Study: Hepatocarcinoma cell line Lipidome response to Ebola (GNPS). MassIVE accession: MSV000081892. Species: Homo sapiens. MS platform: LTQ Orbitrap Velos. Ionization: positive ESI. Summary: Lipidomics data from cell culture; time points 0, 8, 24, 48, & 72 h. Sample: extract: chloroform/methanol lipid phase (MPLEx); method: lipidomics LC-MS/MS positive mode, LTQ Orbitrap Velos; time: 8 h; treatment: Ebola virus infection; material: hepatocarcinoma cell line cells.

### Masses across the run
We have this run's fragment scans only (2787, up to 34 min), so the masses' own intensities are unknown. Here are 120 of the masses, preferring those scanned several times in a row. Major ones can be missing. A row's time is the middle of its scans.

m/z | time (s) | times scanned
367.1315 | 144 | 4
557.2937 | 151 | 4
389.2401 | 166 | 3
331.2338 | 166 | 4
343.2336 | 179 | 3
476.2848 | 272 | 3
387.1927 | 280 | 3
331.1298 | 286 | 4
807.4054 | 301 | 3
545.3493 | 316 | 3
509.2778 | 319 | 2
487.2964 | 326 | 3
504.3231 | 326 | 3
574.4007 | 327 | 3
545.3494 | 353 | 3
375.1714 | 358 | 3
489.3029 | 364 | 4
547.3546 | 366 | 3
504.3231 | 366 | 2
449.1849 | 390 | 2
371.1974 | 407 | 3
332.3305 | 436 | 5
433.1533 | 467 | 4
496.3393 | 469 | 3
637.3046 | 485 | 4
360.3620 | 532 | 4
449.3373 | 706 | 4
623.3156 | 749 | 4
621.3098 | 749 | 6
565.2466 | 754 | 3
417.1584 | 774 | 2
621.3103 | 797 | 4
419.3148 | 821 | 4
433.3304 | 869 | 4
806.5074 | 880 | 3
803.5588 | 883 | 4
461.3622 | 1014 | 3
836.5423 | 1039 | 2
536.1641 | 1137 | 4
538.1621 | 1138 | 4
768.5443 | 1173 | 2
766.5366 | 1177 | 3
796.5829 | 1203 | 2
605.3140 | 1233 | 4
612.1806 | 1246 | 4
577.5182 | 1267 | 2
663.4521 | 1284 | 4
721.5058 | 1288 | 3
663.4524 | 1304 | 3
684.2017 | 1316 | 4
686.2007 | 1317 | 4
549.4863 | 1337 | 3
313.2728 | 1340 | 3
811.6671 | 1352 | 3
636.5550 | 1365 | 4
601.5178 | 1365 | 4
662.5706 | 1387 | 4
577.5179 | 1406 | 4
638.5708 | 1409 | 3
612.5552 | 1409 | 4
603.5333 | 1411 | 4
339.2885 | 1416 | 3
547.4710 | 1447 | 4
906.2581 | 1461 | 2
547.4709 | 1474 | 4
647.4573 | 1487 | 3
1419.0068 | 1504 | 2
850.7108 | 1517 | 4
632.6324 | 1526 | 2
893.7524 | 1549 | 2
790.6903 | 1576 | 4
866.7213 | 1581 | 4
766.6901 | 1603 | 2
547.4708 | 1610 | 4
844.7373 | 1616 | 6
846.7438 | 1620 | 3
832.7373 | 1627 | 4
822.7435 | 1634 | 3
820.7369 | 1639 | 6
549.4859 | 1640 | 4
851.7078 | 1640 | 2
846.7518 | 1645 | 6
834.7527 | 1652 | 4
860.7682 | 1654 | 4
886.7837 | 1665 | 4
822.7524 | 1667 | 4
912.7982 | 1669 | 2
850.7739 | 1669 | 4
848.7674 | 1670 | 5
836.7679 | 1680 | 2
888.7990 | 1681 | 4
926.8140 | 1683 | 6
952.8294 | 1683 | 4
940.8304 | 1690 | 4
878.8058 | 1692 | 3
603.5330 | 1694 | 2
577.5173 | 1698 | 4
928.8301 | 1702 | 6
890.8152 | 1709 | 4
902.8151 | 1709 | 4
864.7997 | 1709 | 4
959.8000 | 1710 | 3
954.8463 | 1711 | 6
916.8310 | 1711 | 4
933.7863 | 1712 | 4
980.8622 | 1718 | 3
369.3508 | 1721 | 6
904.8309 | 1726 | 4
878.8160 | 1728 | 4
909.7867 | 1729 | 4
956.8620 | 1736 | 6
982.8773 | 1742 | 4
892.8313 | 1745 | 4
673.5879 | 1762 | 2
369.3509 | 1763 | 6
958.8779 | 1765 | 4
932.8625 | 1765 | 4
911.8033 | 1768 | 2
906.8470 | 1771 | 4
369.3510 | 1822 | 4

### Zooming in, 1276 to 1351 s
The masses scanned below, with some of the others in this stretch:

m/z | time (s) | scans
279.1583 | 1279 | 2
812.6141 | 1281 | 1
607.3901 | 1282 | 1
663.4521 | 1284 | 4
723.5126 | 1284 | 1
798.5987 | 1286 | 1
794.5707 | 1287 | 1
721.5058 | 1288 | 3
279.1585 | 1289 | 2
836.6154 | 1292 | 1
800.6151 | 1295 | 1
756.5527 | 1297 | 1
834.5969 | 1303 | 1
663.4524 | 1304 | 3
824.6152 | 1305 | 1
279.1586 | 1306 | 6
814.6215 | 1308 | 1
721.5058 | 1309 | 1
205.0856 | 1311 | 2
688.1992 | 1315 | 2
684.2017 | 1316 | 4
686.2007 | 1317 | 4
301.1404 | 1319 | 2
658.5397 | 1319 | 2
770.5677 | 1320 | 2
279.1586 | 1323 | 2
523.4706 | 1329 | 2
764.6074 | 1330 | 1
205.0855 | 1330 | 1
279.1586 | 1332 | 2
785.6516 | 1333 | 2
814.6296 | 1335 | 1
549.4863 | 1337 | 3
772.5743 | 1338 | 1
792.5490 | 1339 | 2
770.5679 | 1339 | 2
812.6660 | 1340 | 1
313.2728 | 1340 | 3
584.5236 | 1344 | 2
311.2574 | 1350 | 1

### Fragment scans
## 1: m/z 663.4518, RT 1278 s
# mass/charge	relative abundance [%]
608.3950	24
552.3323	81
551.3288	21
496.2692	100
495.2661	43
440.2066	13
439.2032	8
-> Fragments: 551.3288 C34H48O4P+, 495.2661 C30H40O4P+, 439.2032 C26H32O4P+. [M+H]+ of C42H63O4P, probably Tris(2,4-di-tert-butylphenyl)phosphate, CC(C)(C)c1ccc(OP(=O)(Oc2ccc(C(C)(C)C)cc2C(C)(C)C)Oc2ccc(C(C)(C)C)cc2C(C)(C)C)c(C(C)(C)C)c1.

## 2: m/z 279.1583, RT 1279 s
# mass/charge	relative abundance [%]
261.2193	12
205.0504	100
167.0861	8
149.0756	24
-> The ion is C16H23O4+. A better scan would help confirm this. Some main peaks are unassigned, so the spectrum may be mixed.

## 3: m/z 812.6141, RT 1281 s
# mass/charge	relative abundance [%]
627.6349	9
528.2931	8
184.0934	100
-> Best ion formula, uncertain: C46H87NO8P+. A better scan would help confirm this.

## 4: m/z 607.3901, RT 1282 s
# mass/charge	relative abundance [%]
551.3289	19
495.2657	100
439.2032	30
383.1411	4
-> Neutral losses: C4H8 to 551.3289. C38H56O4P+; most likely C38H55O4P as [M+H]+. No structure assigned. Confidence 0.88. Class: Organic phosphoric acids and derivatives.
Structure candidates for C38H55O4P [M+H]+, most likely first: CC(C)(C)c1ccc(OP(=O)(Oc2ccc(C(C)(C)C)cc2C(C)(C)C)Oc2ccc(C(C)(C)C)cc2C(C)(C)C)cc1 (in silico) (16%) | (2-tert-butylphenyl) bis(2,4-ditert-butylphenyl) phosphate, CC(C)(C)c1ccc(OP(=O)(Oc2ccccc2C(C)(C)C)Oc2ccc(C(C)(C)C)cc2C(C)(C)C)c(C(C)(C)C)c1 (4%) | other (80%)

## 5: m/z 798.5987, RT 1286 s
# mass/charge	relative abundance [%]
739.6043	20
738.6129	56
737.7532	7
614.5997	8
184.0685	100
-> The ion is C45H85NO8P+. Some main peaks are unassigned, so the spectrum may be mixed.

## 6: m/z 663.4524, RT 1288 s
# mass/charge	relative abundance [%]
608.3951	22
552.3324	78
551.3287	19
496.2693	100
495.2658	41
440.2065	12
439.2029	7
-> Fragment formulas: 551.3287 C34H48O4P+, 495.2658 C30H40O4P+, 439.2029 C26H32O4P+. [M+H]+ of C42H63O4P, probably Tris(2,4-di-tert-butylphenyl)phosphate, CC(C)(C)c1ccc(OP(=O)(Oc2ccc(C(C)(C)C)cc2C(C)(C)C)Oc2ccc(C(C)(C)C)cc2C(C)(C)C)c(C(C)(C)C)c1.

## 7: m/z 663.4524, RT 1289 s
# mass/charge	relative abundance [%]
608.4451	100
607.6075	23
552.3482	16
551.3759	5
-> The ion is C42H64O4P+. A better scan would help confirm this. Some main peaks are unassigned, so the spectrum may be mixed.

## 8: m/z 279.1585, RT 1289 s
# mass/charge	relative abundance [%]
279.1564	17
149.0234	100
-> C16H23O4+; most likely C16H22O4 as [M+H]+. No structure assigned. Confidence 0.77. Class: Benzene and substituted derivatives.
Structure candidates for C16H22O4 [M+H]+, most likely first: Dibutyl phthalate, CCCCOC(=O)c1ccccc1C(=O)OCCCC (27%) | Diisobutyl phthalate, CC(C)COC(=O)c1ccccc1C(=O)OCC(C)C (5%) | Octyl hydrogen phthalate, CCCCCCCCOC(=O)c1ccccc1C(=O)O (5%) | other (63%)

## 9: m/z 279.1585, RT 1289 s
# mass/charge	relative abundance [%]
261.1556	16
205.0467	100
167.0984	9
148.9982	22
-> The ion is C16H23O4+. A better scan would help confirm this. Some main peaks are unassigned, so the spectrum may be mixed.

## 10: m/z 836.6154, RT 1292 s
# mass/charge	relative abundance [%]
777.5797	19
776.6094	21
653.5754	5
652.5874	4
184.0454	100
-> Best ion formula, uncertain: C48H87NO8P+. A better scan would help confirm this.

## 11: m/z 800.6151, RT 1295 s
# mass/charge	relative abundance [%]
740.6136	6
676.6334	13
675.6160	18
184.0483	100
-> Best ion formula, uncertain: C45H87NO8P+. A better scan would help confirm this.

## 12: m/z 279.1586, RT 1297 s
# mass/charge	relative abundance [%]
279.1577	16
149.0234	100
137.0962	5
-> Assigned ions: 149.0234 C8H5O3+, 137.0962 C9H13O+. [M+H]+ of C16H22O4; a weak lead is Dibutyl phthalate, CCCCOC(=O)c1ccccc1C(=O)OCCCC or something close to it. Confidence 0.51. Class: Benzene and substituted derivatives.

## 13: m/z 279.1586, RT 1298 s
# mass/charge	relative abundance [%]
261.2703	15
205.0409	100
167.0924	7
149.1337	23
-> The ion is C16H23O4+. A better scan would help confirm this. Some main peaks are unassigned, so the spectrum may be mixed.

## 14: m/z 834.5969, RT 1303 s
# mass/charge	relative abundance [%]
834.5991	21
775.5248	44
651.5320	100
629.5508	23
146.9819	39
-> Neutral losses: C3H9N to 775.5248. Fragments: 775.5248 C43H77NaO8P+, 629.5508 C41H73O4+, 146.9819 C2H5NaO4P+. Best ion formula, uncertain: C46H86NNaO8P+. Confidence 0.59. Class: Glycerophospholipids.

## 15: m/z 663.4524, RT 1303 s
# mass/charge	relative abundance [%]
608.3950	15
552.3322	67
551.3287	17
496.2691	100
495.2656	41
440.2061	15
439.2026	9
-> Fragment formulas: 551.3287 C34H48O4P+, 495.2656 C30H40O4P+, 439.2026 C26H32O4P+. [M+H]+ of C42H63O4P, probably Tris(2,4-di-tert-butylphenyl)phosphate, CC(C)(C)c1ccc(OP(=O)(Oc2ccc(C(C)(C)C)cc2C(C)(C)C)Oc2ccc(C(C)(C)C)cc2C(C)(C)C)c(C(C)(C)C)c1.

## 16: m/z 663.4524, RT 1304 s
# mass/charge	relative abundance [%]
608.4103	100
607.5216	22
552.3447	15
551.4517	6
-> The ion is C42H64O4P+. A better scan would help confirm this.

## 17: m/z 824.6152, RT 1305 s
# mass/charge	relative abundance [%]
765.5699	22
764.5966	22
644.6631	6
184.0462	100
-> Neutral losses: C2H4O2 to 764.5966. The ion is C47H87NO8P+. A better scan would help confirm this.

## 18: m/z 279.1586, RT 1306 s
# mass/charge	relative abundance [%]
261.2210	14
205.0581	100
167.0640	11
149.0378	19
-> Best ion formula, uncertain: C16H23O4+. A better scan would help confirm this. Some main peaks are unassigned, so the spectrum may be mixed.

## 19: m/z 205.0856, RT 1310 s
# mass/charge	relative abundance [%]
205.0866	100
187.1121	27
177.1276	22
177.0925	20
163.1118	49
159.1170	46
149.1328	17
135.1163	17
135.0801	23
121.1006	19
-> Best ion formula, uncertain: C12H13O3+. A better scan would help confirm this.

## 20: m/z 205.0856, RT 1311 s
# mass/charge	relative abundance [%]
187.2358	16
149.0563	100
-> Best ion formula, uncertain: C12H13O3+. A better scan would help confirm this. Some main peaks are unassigned, so the spectrum may be mixed.

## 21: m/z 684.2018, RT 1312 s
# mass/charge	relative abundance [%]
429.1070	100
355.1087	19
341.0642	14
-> Reads as siloxane background ion. A better scan would help confirm this. Confidence 0.93.

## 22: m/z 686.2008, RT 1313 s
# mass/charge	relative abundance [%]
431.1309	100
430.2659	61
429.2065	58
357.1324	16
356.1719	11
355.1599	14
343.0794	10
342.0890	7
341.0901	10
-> Reads as siloxane background ion. A better scan would help confirm this. Confidence 0.93.

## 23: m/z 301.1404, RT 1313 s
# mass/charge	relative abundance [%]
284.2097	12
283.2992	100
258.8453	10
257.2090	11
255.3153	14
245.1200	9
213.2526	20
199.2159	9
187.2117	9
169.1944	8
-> The ion is C16H22NaO4+. Another ion of the same compound would help confirm this. Some main peaks are unassigned, so the spectrum may be mixed.

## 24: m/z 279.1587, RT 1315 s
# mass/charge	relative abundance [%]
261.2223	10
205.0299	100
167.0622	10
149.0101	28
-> Best ion formula, uncertain: C16H23O4+. A better scan would help confirm this. Some main peaks are unassigned, so the spectrum may be mixed.

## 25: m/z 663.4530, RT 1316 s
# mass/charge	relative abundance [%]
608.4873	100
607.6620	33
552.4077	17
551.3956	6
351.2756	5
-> Best ion formula, uncertain: C42H64O4P+. A better scan would help confirm this. Some main peaks are unassigned, so the spectrum may be mixed.

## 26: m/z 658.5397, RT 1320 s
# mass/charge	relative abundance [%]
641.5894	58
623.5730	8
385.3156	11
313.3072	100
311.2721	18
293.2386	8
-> The ion is C41H72NO5+. A better scan would help confirm this.

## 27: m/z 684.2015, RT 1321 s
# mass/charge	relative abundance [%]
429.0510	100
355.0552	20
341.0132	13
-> Reads as siloxane background ion. A better scan would help confirm this. Confidence 0.93.

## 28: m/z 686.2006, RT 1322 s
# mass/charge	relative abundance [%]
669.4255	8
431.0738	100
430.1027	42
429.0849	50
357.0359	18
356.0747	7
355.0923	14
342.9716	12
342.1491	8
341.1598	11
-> Reads as siloxane background ion. A better scan would help confirm this. Confidence 0.93.

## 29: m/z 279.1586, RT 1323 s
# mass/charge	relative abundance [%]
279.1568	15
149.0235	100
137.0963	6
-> Fragments: 149.0235 C8H5O3+, 137.0963 C9H13O+. C16H23O4+; most likely C16H22O4 as [M+H]+. No structure assigned. Confidence 0.83. Class: Benzene and substituted derivatives.
Structure candidates for C16H22O4 [M+H]+, most likely first: Dibutyl phthalate, CCCCOC(=O)c1ccccc1C(=O)OCCCC (32%) | Diisobutyl phthalate, CC(C)COC(=O)c1ccccc1C(=O)OCC(C)C (11%) | Octyl hydrogen phthalate, CCCCCCCCOC(=O)c1ccccc1C(=O)O (7%) | Butyl isobutyl phthalate, CCCCOC(=O)c1ccccc1C(=O)OCC(C)C (3%) | other (47%)

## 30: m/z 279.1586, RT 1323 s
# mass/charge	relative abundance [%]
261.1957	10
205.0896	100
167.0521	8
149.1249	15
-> The ion is C16H23O4+. A better scan would help confirm this. Some main peaks are unassigned, so the spectrum may be mixed.

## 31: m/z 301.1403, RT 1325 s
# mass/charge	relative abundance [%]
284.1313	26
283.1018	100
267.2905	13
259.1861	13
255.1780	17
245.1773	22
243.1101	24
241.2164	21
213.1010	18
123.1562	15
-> The ion is C16H22NaO4+. Another ion of the same compound would help confirm this. Some main peaks are unassigned, so the spectrum may be mixed.

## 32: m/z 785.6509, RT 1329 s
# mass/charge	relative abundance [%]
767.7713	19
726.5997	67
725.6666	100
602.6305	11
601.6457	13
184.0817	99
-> Best ion formula, uncertain: C45H90N2O6P+. A better scan would help confirm this.

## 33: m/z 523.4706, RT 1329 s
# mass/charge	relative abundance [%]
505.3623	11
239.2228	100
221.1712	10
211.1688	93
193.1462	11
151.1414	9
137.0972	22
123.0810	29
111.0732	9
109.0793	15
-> Peaks explained: 211.1688 C13H23O2+, 123.0810 C8H11O+. Best ion formula, uncertain: C33H63O4+.

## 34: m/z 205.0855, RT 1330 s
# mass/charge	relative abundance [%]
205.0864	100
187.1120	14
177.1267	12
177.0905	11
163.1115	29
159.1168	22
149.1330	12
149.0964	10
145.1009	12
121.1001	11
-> Neutral losses: CO to 177.0905. The ion is C12H13O3+. May be an in-source fragment.

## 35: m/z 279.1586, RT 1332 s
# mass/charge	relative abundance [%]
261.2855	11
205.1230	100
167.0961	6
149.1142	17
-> Best ion formula, uncertain: C16H23O4+. Confidence 0.75.

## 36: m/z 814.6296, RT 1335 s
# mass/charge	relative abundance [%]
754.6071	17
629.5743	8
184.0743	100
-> Lipid: PC 38:2 (C46H88NO8P, [M+H]+). Only the total of carbons and double bonds is known.

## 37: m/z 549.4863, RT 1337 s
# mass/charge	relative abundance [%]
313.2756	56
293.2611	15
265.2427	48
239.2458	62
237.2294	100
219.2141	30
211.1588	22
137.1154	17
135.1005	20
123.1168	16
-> The ion is C35H65O4+. A better scan would help confirm this.

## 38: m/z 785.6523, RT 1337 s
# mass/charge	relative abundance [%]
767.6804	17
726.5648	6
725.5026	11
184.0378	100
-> C45H90N2O6P+; most likely C45H89N2O6P as [M+H]+. No structure assigned. Confidence 0.81.

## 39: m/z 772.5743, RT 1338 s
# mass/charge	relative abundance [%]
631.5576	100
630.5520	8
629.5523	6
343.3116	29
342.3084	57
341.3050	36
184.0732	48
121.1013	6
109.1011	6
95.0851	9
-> Neutral losses: C2H8NO4P to 631.5576. The ion is C43H81NO8P+. Confidence 0.90. Class: Glycerophospholipids. The selected precursor is its M+2 isotope peak.

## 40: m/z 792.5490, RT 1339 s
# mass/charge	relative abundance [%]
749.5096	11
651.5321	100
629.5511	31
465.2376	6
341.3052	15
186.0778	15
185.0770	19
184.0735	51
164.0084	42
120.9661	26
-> Neutral losses: C2H8NO4P to 651.5321. Fragments: 749.5096 C41H75NaO8P+, 629.5511 C41H73O4+, 465.2376 C23H39NaO6P+, 341.3052 C21H41O3+, 164.0084 C2H8NNaO4P+. Best ion formula, uncertain: C43H80NNaO8P+. Confidence 0.82. Class: Glycerophospholipids.

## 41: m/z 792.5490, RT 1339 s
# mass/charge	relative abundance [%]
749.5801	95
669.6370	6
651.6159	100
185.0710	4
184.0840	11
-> Best ion formula, uncertain: C43H80NNaO8P+. A better scan would help confirm this. Some main peaks are unassigned, so the spectrum may be mixed.

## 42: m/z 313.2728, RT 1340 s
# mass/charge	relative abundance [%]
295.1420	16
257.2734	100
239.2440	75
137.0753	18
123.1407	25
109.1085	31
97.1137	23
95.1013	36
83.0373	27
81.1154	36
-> The ion is C19H37O3+. A better scan would help confirm this. Some main peaks are unassigned, so the spectrum may be mixed.

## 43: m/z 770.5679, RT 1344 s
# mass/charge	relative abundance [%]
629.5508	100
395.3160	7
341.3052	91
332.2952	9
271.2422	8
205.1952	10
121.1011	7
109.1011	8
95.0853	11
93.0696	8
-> Assigned ions: 629.5508 C41H73O4+, 341.3052 C21H41O3+, 205.1952 C15H25+, 95.0853 C7H11+. Lipid: PE 38:3 (C43H80NO8P, [M+H]+). Sum composition; the individual chains are not resolved.

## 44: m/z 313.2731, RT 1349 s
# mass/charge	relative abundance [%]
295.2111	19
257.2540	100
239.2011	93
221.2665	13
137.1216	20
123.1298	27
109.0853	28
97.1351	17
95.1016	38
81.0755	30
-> Best ion formula, uncertain: C19H37O3+. Some main peaks are unassigned, so the spectrum may be mixed.

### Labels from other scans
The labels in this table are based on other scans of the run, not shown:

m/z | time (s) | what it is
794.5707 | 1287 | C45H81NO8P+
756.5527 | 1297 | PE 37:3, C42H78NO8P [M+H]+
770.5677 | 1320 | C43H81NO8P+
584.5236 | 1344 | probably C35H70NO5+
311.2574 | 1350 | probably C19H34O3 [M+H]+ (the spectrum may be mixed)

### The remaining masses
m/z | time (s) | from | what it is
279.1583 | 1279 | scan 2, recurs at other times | probably C16H23O4+ (the spectrum may be mixed) (perhaps background, or a peak's tail)
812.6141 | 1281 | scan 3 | tentatively C46H87NO8P+
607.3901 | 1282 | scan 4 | probably C38H55O4P [M+H]+
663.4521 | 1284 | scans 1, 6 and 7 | likely Tris(2,4-di-tert-butylphenyl)phosphate, C42H63O4P [M+H]+, usually a lab contaminant
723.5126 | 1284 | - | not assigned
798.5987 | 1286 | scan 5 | probably C45H85NO8P+ (the spectrum may be mixed)
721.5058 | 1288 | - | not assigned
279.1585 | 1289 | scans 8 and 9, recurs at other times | probably C16H22O4 [M+H]+ (perhaps background, or a peak's tail)
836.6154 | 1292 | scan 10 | tentatively C48H87NO8P+
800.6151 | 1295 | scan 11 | tentatively C45H87NO8P+
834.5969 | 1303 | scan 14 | tentatively C46H86NNaO8P+
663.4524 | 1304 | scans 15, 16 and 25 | likely Tris(2,4-di-tert-butylphenyl)phosphate, C42H63O4P [M+H]+, usually a lab contaminant
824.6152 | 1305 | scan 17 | probably C47H87NO8P+
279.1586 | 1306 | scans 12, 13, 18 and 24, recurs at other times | tentatively Dibutyl phthalate or an isomer, C16H22O4 [M+H]+, usually a lab contaminant (perhaps background, or a peak's tail)
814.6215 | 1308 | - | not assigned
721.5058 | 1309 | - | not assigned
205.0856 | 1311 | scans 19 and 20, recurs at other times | tentatively C12H13O3+ (perhaps background, or a peak's tail)
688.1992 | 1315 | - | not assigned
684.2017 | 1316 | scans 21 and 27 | probably a siloxane background ion
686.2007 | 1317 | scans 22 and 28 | probably a siloxane background ion
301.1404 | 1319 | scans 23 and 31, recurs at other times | probably C16H22NaO4+ (the spectrum may be mixed) (perhaps background, or a peak's tail)
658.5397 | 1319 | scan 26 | probably C41H72NO5+
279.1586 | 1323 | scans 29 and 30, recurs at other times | probably C16H22O4 [M+H]+ (perhaps background, or a peak's tail)
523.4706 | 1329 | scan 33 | tentatively C33H63O4+
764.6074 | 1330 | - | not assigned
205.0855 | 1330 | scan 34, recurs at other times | probably C12H13O3+ (perhaps background, or a peak's tail)
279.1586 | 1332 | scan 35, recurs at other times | tentatively C16H23O4+ (perhaps background, or a peak's tail)
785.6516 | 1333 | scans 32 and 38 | probably C45H89N2O6P [M+H]+
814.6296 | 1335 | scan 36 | PC 38:2, C46H88NO8P [M+H]+
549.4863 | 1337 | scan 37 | probably C35H65O4+
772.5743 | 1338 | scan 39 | perhaps an isotope peak of C43H81NO8P+
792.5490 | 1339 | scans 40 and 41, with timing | probably [M+Na]+ of the molecule that gives 770.5679 (PE 38:3)
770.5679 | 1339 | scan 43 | PE 38:3, C43H80NO8P [M+H]+
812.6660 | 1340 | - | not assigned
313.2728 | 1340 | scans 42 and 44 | probably C19H37O3+ (the spectrum may be mixed)

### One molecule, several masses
- At 1339 s, 2 masses probably come from one molecule, PE 38:3 (C43H80NO8P): 770.5679 [M+H]+ and 792.5490 [M+Na]+.